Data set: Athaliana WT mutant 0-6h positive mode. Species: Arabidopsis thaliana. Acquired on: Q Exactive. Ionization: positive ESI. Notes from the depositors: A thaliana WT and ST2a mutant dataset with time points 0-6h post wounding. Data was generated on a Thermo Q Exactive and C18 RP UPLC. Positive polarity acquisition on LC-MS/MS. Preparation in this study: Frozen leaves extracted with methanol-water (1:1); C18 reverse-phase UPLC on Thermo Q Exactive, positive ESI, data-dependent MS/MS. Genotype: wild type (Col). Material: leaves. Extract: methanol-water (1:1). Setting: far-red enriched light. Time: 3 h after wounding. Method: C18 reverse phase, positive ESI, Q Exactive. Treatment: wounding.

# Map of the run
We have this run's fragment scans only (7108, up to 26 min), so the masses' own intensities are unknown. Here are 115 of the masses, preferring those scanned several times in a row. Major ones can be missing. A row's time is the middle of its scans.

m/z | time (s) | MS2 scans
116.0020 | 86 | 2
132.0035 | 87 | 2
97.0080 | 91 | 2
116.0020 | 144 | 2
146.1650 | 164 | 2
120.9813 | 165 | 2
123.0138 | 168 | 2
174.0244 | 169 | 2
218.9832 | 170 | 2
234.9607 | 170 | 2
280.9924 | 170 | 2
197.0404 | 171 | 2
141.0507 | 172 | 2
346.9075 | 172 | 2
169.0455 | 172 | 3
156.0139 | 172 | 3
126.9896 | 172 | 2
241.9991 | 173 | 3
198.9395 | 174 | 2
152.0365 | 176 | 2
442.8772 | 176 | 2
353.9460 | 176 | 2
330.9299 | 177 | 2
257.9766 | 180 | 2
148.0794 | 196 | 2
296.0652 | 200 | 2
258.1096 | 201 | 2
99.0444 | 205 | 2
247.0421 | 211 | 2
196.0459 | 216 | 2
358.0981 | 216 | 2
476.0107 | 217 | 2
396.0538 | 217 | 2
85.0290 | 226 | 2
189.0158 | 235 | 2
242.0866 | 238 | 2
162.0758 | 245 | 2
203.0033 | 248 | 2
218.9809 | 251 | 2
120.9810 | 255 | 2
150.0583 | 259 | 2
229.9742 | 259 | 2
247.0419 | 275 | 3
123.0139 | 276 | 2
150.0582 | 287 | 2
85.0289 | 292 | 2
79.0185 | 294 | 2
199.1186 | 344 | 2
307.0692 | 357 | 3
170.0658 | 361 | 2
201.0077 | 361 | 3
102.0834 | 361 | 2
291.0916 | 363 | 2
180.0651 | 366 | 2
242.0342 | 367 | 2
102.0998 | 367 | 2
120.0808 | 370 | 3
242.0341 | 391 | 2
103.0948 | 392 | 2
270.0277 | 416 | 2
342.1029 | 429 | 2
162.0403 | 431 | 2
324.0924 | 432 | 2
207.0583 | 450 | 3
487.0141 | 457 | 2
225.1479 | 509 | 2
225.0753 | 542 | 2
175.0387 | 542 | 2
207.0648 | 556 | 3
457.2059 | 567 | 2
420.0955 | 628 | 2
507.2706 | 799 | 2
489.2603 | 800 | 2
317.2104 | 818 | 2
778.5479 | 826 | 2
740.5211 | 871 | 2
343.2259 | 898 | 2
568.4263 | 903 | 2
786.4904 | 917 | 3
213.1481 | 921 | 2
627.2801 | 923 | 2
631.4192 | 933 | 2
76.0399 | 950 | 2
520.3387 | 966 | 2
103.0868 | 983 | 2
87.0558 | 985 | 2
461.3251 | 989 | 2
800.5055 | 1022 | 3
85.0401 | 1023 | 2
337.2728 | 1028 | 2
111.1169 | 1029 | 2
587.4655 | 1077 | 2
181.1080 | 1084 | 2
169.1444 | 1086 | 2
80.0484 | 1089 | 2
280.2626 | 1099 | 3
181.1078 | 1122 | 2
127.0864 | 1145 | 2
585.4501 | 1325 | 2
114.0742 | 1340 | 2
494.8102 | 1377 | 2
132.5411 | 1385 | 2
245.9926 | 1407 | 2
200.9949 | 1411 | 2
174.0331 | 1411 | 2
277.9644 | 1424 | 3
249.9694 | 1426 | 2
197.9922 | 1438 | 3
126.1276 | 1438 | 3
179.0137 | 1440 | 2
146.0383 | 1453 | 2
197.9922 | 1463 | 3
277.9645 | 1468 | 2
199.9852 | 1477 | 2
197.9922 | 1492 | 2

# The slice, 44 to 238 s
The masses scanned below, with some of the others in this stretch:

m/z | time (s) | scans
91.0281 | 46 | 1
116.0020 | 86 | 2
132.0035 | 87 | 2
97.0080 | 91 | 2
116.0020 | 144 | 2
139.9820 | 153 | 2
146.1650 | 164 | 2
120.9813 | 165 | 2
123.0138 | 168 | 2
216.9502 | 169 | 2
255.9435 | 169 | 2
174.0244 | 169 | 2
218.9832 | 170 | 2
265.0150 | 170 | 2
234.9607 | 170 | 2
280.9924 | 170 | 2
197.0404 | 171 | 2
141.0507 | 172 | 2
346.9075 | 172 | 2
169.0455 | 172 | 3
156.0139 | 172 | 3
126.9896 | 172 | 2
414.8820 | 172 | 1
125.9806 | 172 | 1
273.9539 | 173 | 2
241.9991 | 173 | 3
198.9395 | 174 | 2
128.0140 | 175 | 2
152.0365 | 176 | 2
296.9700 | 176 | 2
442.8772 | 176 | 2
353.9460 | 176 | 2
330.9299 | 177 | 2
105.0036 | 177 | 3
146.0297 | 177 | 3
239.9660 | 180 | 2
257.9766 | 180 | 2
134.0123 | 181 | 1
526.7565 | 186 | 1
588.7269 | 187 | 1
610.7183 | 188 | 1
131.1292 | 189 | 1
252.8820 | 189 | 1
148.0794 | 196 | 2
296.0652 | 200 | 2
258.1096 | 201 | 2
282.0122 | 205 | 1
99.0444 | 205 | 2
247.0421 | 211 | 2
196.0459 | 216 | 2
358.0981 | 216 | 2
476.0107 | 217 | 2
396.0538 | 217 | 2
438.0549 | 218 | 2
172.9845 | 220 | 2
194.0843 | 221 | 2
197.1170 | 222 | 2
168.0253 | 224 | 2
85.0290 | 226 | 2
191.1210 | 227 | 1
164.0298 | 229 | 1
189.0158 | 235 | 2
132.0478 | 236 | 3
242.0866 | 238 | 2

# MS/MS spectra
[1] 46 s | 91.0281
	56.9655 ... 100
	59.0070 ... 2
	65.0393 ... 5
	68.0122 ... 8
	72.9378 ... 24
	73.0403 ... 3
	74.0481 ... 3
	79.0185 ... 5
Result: Unassigned.

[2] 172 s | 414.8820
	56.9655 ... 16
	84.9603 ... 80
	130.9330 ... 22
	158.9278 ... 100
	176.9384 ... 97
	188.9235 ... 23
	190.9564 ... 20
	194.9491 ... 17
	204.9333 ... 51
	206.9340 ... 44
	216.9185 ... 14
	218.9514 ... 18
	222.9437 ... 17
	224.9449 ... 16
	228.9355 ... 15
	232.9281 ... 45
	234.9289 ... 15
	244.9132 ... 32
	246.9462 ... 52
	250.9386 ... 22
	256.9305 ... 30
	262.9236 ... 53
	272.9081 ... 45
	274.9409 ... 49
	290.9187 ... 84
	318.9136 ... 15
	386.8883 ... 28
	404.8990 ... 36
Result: Likely inorganic or metal-containing ion. (p = 0.80)

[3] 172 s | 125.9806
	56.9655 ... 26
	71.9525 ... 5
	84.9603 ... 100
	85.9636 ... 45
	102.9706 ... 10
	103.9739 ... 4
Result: Likely inorganic or metal-containing ion. (p = 0.80)

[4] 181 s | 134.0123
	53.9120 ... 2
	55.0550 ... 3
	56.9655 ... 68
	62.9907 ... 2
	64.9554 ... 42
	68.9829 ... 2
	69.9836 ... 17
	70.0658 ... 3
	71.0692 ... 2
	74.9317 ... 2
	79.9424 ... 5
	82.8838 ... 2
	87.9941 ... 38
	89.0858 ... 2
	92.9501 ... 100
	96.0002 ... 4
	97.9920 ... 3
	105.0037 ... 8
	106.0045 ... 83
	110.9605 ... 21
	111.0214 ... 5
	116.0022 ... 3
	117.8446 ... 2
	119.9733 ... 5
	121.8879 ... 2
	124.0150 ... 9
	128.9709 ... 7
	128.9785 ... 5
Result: Reads as calcium adduct ion (CaC3H7N2Na+). (p = 0.73)

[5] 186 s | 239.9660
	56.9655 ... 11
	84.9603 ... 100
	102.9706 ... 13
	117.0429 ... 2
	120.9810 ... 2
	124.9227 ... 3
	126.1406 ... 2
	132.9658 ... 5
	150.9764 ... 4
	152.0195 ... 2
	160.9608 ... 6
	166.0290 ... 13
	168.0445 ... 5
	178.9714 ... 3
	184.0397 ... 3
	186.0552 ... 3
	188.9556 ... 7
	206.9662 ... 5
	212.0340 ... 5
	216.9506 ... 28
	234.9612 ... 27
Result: Likely inorganic or metal-containing ion. (p = 0.80)

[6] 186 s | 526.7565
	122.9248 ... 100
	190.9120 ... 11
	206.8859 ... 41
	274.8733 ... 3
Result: Likely inorganic or metal-containing ion. (p = 0.80)

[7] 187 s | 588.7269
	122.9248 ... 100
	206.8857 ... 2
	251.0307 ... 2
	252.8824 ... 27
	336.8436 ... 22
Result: Likely inorganic or metal-containing ion. (p = 0.80)

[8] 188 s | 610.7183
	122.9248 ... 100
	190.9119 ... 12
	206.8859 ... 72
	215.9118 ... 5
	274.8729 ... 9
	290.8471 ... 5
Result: Likely inorganic or metal-containing ion. (p = 0.80)

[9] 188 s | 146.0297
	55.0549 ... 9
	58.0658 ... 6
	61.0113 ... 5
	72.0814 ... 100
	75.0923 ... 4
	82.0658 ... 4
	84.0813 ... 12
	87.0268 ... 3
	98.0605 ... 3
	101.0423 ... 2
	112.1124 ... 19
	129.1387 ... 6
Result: Fragments with one fitting formula: 58.0658 C3H8N+.

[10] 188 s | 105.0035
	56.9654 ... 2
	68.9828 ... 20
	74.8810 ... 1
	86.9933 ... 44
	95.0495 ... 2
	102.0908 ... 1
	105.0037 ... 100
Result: Reads as magnesium adduct ion (MgCH5O4+). This scan alone may not settle the call. (p = 0.90)

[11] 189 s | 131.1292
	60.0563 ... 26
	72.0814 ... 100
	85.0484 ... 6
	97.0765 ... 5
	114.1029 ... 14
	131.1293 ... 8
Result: [M+H]+ of C5H14N4; probably Agmatine, N=C(N)NCCCCN or a near isomer. (p = 0.81). Class: Organonitrogen compounds.
Fragment ions:
- 131.1293 C5H15N4+ precursor
- 114.1029 C5H12N3+ loss of NH3
- 72.0814 C4H10N+ loss of CH5N3
Ranked candidates for C5H14N4 [M+H]+:
- Agmatine, N=C(N)NCCCCN: 45%
- none of these: 55%

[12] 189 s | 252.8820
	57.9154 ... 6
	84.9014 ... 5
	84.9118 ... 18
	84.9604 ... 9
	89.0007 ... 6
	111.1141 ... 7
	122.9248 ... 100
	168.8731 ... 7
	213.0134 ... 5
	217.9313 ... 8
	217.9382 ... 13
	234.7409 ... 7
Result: Likely inorganic or metal-containing ion. (p = 0.65)

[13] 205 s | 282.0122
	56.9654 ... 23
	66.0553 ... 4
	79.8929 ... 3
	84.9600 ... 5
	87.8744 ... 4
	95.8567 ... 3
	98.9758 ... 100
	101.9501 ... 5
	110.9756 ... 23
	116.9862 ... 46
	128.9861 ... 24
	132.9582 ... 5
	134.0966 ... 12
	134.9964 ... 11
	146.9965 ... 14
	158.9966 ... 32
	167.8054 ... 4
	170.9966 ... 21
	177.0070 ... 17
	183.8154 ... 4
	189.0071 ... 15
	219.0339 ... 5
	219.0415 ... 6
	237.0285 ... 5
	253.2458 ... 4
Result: Reads as calcium adduct ion (CaC6H12NO9+). (p = 0.80)

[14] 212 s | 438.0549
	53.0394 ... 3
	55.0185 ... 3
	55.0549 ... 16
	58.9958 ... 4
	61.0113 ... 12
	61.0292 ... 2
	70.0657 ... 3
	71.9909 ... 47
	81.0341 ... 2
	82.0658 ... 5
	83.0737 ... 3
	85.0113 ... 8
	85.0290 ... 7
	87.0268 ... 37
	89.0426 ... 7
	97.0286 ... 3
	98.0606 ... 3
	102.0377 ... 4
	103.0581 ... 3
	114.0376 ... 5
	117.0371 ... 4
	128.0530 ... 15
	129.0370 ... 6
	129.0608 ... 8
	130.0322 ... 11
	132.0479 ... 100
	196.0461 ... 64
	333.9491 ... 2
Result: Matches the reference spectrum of Glucoraphanin. Formula C12H23NO10S3, ion [M+H]+, structure CS(=O)CCCCC(=NOS(=O)(=O)O)SC1OC(CO)C(O)C(O)C1O. Class: Organic oxygen compounds / Organooxygen compounds.
Fragment ions:
- 132.0479 C5H10NOS+
- 130.0322 C5H8NOS+
- 129.0370 C6H9OS+
- 128.0530 C6H10NS+
- 117.0371 C5H9OS+
- 114.0376 C5H8NS+
- 103.0581 C5H11S+
- 102.0377 C4H8NS+
- 98.0606 C5H8NO+
- 97.0286 C5H5O2+
- 89.0426 C4H9S+
- 87.0268 C4H7S+
- 85.0290 C4H5O2+
- 85.0113 C4H5S+
- 82.0658 C5H8N+
- 81.0341 C5H5O+
- 71.9909 C2H2NS+
- 70.0657 C4H8N+
- 61.0113 C2H5S+
- 55.0549 C4H7+
- 55.0185 C3H3O+
- 53.0394 C4H5+

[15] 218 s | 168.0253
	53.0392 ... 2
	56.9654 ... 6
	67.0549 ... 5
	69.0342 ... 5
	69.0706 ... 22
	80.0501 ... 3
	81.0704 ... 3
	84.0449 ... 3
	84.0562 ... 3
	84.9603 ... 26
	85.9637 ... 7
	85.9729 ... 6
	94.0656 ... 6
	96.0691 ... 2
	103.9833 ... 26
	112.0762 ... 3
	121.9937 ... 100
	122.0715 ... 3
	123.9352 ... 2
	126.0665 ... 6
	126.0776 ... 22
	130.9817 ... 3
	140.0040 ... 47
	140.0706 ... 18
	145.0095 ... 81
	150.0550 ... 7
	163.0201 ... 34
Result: Unknown.

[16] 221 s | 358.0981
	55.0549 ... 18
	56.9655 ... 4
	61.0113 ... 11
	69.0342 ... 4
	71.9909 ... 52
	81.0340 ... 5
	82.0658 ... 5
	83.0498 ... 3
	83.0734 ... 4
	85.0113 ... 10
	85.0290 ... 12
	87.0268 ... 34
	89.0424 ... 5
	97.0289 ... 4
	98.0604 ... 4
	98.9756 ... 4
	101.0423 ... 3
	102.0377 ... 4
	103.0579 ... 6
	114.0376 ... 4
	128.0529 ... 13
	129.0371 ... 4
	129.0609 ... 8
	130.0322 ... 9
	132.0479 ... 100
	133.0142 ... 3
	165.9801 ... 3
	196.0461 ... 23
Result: Tentatively CS(=O)CCCCC(=NO)SC1OC(CO)C(O)C(O)C1O or a related isomer (C12H23NO7S2, [M+H]+). (p = 0.55). Class: Organooxygen compounds.
Fragment ions:
- 132.0479 C5H10NOS+
- 130.0322 C5H8NOS+
- 129.0371 C6H9OS+
- 128.0529 C6H10NS+
- 114.0376 C5H8NS+
- 103.0579 C5H11S+
- 98.9756 H3O4S+
- 98.0604 C5H8NO+
- 97.0289 C5H5O2+
- 89.0424 C4H9S+
- 87.0268 C4H7S+
- 85.0290 C4H5O2+
- 85.0113 C4H5S+
- 82.0658 C5H8N+
- 81.0340 C5H5O+
- 71.9909 C2H2NS+
- 61.0113 C2H5S+
- 55.0549 C4H7+
Ranked candidates for C12H23NO7S2 [M+H]+:
- CS(=O)CCCCC(=NO)SC1OC(CO)C(O)C(O)C1O: 41%
- none of these: 59%

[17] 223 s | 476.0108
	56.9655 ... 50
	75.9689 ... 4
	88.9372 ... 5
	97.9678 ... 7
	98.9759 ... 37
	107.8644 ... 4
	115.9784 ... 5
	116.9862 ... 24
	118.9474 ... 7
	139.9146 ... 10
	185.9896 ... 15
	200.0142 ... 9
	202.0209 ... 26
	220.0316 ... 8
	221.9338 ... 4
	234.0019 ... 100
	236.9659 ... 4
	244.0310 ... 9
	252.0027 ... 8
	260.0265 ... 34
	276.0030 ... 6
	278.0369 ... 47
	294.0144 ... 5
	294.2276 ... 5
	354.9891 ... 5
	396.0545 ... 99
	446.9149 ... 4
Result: Appears at about the same time as scan 14, and together they fit one molecule, C12H23NO10S3, as [M+H]+ there and [M+K]+ here. Tentatively Glucoraphanin, C[S+]([O-])CCCCC(=NOS(=O)(=O)O)SC1OC(CO)C(O)C(O)C1O or a related isomer (C12H23NO10S3, [M+K]+). (p = 0.61). Class: Organooxygen compounds.
Fragment ions:
- 396.0545 C12H23KNO7S2+ loss of SO3
- 294.0144 C6H16NO6S3+
- 278.0369 C6H16NO7S2+
- 260.0265 C6H14NO6S2+
- 252.0027 C3H10NO10S+
- 221.9338 C4NO8S+
- 200.0142 C6H11KNO2S+
- 98.9759 H3O4S+
Ranked candidates for C12H23NO10S3 [M+K]+:
- Glucoraphanin, C[S+]([O-])CCCCC(=NOS(=O)(=O)O)SC1OC(CO)C(O)C(O)C1O: 24%
- none of these: 76%

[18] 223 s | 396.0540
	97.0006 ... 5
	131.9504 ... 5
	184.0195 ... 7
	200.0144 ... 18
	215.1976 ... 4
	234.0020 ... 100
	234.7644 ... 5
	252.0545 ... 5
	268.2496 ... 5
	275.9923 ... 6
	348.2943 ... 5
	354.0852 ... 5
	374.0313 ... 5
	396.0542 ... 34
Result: Elutes with scan 16, and together they fit one molecule, C12H23NO7S2, as [M+H]+ there and [M+K]+ here. The ion is then C12H23KNO7S2+.
Fragment ions:
- 396.0542 C12H23KNO7S2+ precursor
- 275.9923 C11H11KNOS2+
- 252.0545 C8H14NO6S+
- 200.0144 C6H11KNO2S+
- 184.0195 C6H11KNOS+

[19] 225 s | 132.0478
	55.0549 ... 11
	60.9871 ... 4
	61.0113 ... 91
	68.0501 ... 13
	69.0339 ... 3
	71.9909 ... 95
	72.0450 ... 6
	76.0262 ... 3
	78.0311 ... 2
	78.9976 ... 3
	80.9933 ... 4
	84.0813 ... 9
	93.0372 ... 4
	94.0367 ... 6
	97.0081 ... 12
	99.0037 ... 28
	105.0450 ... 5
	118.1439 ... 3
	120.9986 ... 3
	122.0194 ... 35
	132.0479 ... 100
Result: Tentative composition C5H10NOS+. (p = 0.54).
Fragment ions:
- 132.0479 C5H10NOS+ precursor
- 93.0372 C3H9OS+ loss of C2HN
- 84.0813 C5H10N+ loss of OS
- 72.0450 C3H6NO+ loss of C2H4S
- 71.9909 C2H2NS+ loss of C3H8O
- 68.0501 C4H6N+ loss of CH4OS
- 61.0113 C2H5S+ loss of C3H5NO
- 55.0549 C4H7+ loss of CH3NOS
Ranked candidates for C5H9NOS [M+H]+:
- 3-cyanopropyl-methyl-oxidosulfanium, C[S+]([O-])CCCC#N: 41%
- none of these: 59%

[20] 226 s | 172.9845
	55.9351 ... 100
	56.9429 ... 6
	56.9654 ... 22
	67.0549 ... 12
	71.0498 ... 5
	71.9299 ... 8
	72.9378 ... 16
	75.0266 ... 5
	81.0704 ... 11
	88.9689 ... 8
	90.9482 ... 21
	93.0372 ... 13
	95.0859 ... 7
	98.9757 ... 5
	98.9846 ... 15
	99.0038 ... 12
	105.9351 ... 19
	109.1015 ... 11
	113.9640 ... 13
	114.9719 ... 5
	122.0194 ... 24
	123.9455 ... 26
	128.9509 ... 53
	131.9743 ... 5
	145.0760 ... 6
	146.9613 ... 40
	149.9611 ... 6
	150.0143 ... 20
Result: Likely inorganic or metal-containing ion. (p = 0.80)

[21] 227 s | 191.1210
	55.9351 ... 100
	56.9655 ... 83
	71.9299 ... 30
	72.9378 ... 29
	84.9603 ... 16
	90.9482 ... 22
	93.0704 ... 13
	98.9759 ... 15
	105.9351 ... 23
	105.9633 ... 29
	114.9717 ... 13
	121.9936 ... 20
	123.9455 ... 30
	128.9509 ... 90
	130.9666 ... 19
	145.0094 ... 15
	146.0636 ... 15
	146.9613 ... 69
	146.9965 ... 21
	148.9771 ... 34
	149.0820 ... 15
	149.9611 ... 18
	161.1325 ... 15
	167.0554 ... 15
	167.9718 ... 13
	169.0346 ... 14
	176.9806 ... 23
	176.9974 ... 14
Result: Losses from the precursor: C2H7N to 146.0636.

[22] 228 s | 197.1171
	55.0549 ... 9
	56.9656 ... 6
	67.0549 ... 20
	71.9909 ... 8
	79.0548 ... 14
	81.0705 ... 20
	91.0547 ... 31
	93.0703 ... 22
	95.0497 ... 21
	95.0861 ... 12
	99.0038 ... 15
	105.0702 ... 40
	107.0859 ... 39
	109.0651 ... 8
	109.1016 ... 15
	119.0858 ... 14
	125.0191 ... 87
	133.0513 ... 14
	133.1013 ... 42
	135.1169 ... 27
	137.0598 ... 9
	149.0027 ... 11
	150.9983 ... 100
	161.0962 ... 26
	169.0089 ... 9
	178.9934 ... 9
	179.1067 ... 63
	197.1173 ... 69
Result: Likely formula C11H16O3 ([M+H]+, ion C11H17O3+). (p = 0.90).
Fragment ions:
- 197.1173 C11H17O3+ precursor
- 179.1067 C11H15O2+ loss of H2O
- 161.0962 C11H13O+ loss of 2 H2O
- 137.0598 C8H9O2+ loss of C3H8O
- 135.1169 C10H15+ loss of CH2O3
- 133.1013 C10H13+ loss of CH2O2 + H2O
- 119.0858 C9H11+ loss of C2H6O3
- 109.1016 C8H13+ loss of C3H4O3
- 109.0651 C7H9O+ loss of C4H8O2
- 107.0859 C8H11+ loss of C3H6O3
- 105.0702 C8H9+ loss of C3H8O3
- 95.0861 C7H11+
- 95.0497 C6H7O+
- 93.0703 C7H9+
- 91.0547 C7H7+
- 81.0705 C6H9+
- 79.0548 C6H7+
- 67.0549 C5H7+
- 55.0549 C4H7+
Ranked candidates for C11H16O3 [M+H]+:
- Loliolide, CC1(C)CC(O)CC2(C)OC(=O)C=C12: 28%
- 8-ethyl-9-hydroxy-4-oxatricyclo[5.2.1.02,6]decan-3-one, CCC1C(O)C2CC1C1COC(=O)C21: 5%
- 2-hydroxy-8-methyl-10-oxatricyclo[5.4.0.04,8]undecan-9-one, CC12C(=O)OCC3C(O)CC1CCC32: 4%
- 8-hydroxy-5,5-dimethyl-4-oxatricyclo[5.2.1.02,6]decan-3-one, CC1(C)OC(=O)C2C3CC(O)C(C3)C21: 3%
- none of these: 60%

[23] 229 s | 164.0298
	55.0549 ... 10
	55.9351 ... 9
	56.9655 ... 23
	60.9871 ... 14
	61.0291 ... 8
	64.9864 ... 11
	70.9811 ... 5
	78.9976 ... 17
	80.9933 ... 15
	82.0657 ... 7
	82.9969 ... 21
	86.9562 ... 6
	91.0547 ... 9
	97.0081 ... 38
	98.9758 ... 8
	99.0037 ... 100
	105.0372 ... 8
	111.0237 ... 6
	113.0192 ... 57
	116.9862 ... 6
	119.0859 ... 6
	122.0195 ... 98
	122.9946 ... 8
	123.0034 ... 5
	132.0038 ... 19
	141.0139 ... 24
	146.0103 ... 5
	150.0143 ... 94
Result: Losses from the precursor: CH4O to 132.0038, C2H2O to 122.0195. Fragments with one fitting formula: 91.0547 C7H7+.

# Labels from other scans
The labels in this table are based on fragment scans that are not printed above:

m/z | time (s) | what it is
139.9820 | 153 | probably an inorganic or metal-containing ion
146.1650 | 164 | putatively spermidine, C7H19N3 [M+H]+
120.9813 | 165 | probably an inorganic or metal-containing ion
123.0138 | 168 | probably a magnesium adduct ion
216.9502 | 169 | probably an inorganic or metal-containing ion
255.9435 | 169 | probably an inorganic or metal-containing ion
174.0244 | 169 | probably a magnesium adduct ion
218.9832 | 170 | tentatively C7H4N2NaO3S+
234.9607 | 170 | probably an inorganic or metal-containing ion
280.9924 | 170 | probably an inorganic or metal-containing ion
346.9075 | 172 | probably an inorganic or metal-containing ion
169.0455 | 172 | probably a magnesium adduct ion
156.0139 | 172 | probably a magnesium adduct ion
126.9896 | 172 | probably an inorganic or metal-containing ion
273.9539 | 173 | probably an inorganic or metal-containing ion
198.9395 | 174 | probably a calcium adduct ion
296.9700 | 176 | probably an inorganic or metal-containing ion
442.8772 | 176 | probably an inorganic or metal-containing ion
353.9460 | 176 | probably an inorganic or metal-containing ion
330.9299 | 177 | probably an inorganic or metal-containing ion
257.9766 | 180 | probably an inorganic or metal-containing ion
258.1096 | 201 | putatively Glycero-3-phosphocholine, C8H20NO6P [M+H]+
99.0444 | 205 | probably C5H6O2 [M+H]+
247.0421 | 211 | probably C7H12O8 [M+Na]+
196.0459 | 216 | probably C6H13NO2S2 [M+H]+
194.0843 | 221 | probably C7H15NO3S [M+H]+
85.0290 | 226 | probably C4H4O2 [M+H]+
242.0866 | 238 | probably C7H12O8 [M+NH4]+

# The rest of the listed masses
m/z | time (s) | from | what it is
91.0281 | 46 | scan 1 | not assigned
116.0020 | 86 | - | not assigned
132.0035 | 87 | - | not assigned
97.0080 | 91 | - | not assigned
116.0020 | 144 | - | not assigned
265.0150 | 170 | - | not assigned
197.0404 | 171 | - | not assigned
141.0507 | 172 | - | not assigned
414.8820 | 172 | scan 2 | probably an inorganic or metal-containing ion
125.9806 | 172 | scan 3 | probably an inorganic or metal-containing ion
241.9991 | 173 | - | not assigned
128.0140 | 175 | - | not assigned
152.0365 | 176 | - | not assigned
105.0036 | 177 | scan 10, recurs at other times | probably a magnesium adduct ion (perhaps background, or a peak's tail)
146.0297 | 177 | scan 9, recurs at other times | not assigned (perhaps background, or a peak's tail)
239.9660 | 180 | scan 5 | probably an inorganic or metal-containing ion
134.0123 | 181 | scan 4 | probably a calcium adduct ion
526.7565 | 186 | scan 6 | probably an inorganic or metal-containing ion
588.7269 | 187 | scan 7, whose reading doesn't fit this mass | not assigned
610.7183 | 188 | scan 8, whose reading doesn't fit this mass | not assigned
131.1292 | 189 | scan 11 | likely Agmatine or an isomer, C5H14N4 [M+H]+
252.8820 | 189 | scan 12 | probably an inorganic or metal-containing ion
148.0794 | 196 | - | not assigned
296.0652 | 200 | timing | probably [M+K]+ of the molecule that gives 258.1096 (putatively Glycero-3-phosphocholine)
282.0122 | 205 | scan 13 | probably a calcium adduct ion
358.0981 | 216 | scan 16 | tentatively CS(=O)CCCCC(=NO)SC1OC(CO)C(O)C(O)C1O or an isomer, C12H23NO7S2 [M+H]+
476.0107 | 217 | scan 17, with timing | probably [M+K]+ of the molecule that gives 438.0549 (putatively Glucoraphanin)
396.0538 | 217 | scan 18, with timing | probably [M+K]+ of the molecule that gives 358.0981 (tentatively CS(=O)CCCCC(=NO)SC1OC(CO)C(O)C(O)C1O or an isomer)
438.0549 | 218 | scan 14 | putatively Glucoraphanin, C12H23NO10S3 [M+H]+
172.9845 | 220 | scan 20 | probably an inorganic or metal-containing ion
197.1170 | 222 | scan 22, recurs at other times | probably C11H16O3 [M+H]+ (perhaps background, or a peak's tail)
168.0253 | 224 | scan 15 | not assigned
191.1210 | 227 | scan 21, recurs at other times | not assigned (perhaps background, or a peak's tail)
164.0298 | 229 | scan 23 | not assigned
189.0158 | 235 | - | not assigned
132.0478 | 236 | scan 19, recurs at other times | tentatively C5H10NOS+ (perhaps background, or a peak's tail)

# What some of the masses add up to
- At 201 s, 2 masses probably come from one molecule, putatively Glycero-3-phosphocholine (C8H20NO6P): 258.1096 [M+H]+ and 296.0652 [M+K]+.
- At 216 s, 2 masses probably come from one molecule, tentatively CS(=O)CCCCC(=NO)SC1OC(CO)C(O)C(O)C1O or an isomer (C12H23NO7S2): 358.0981 [M+H]+ and 396.0538 [M+K]+.
- At 218 s, 2 masses probably come from one molecule, putatively Glucoraphanin (C12H23NO10S3): 438.0549 [M+H]+ and 476.0107 [M+K]+.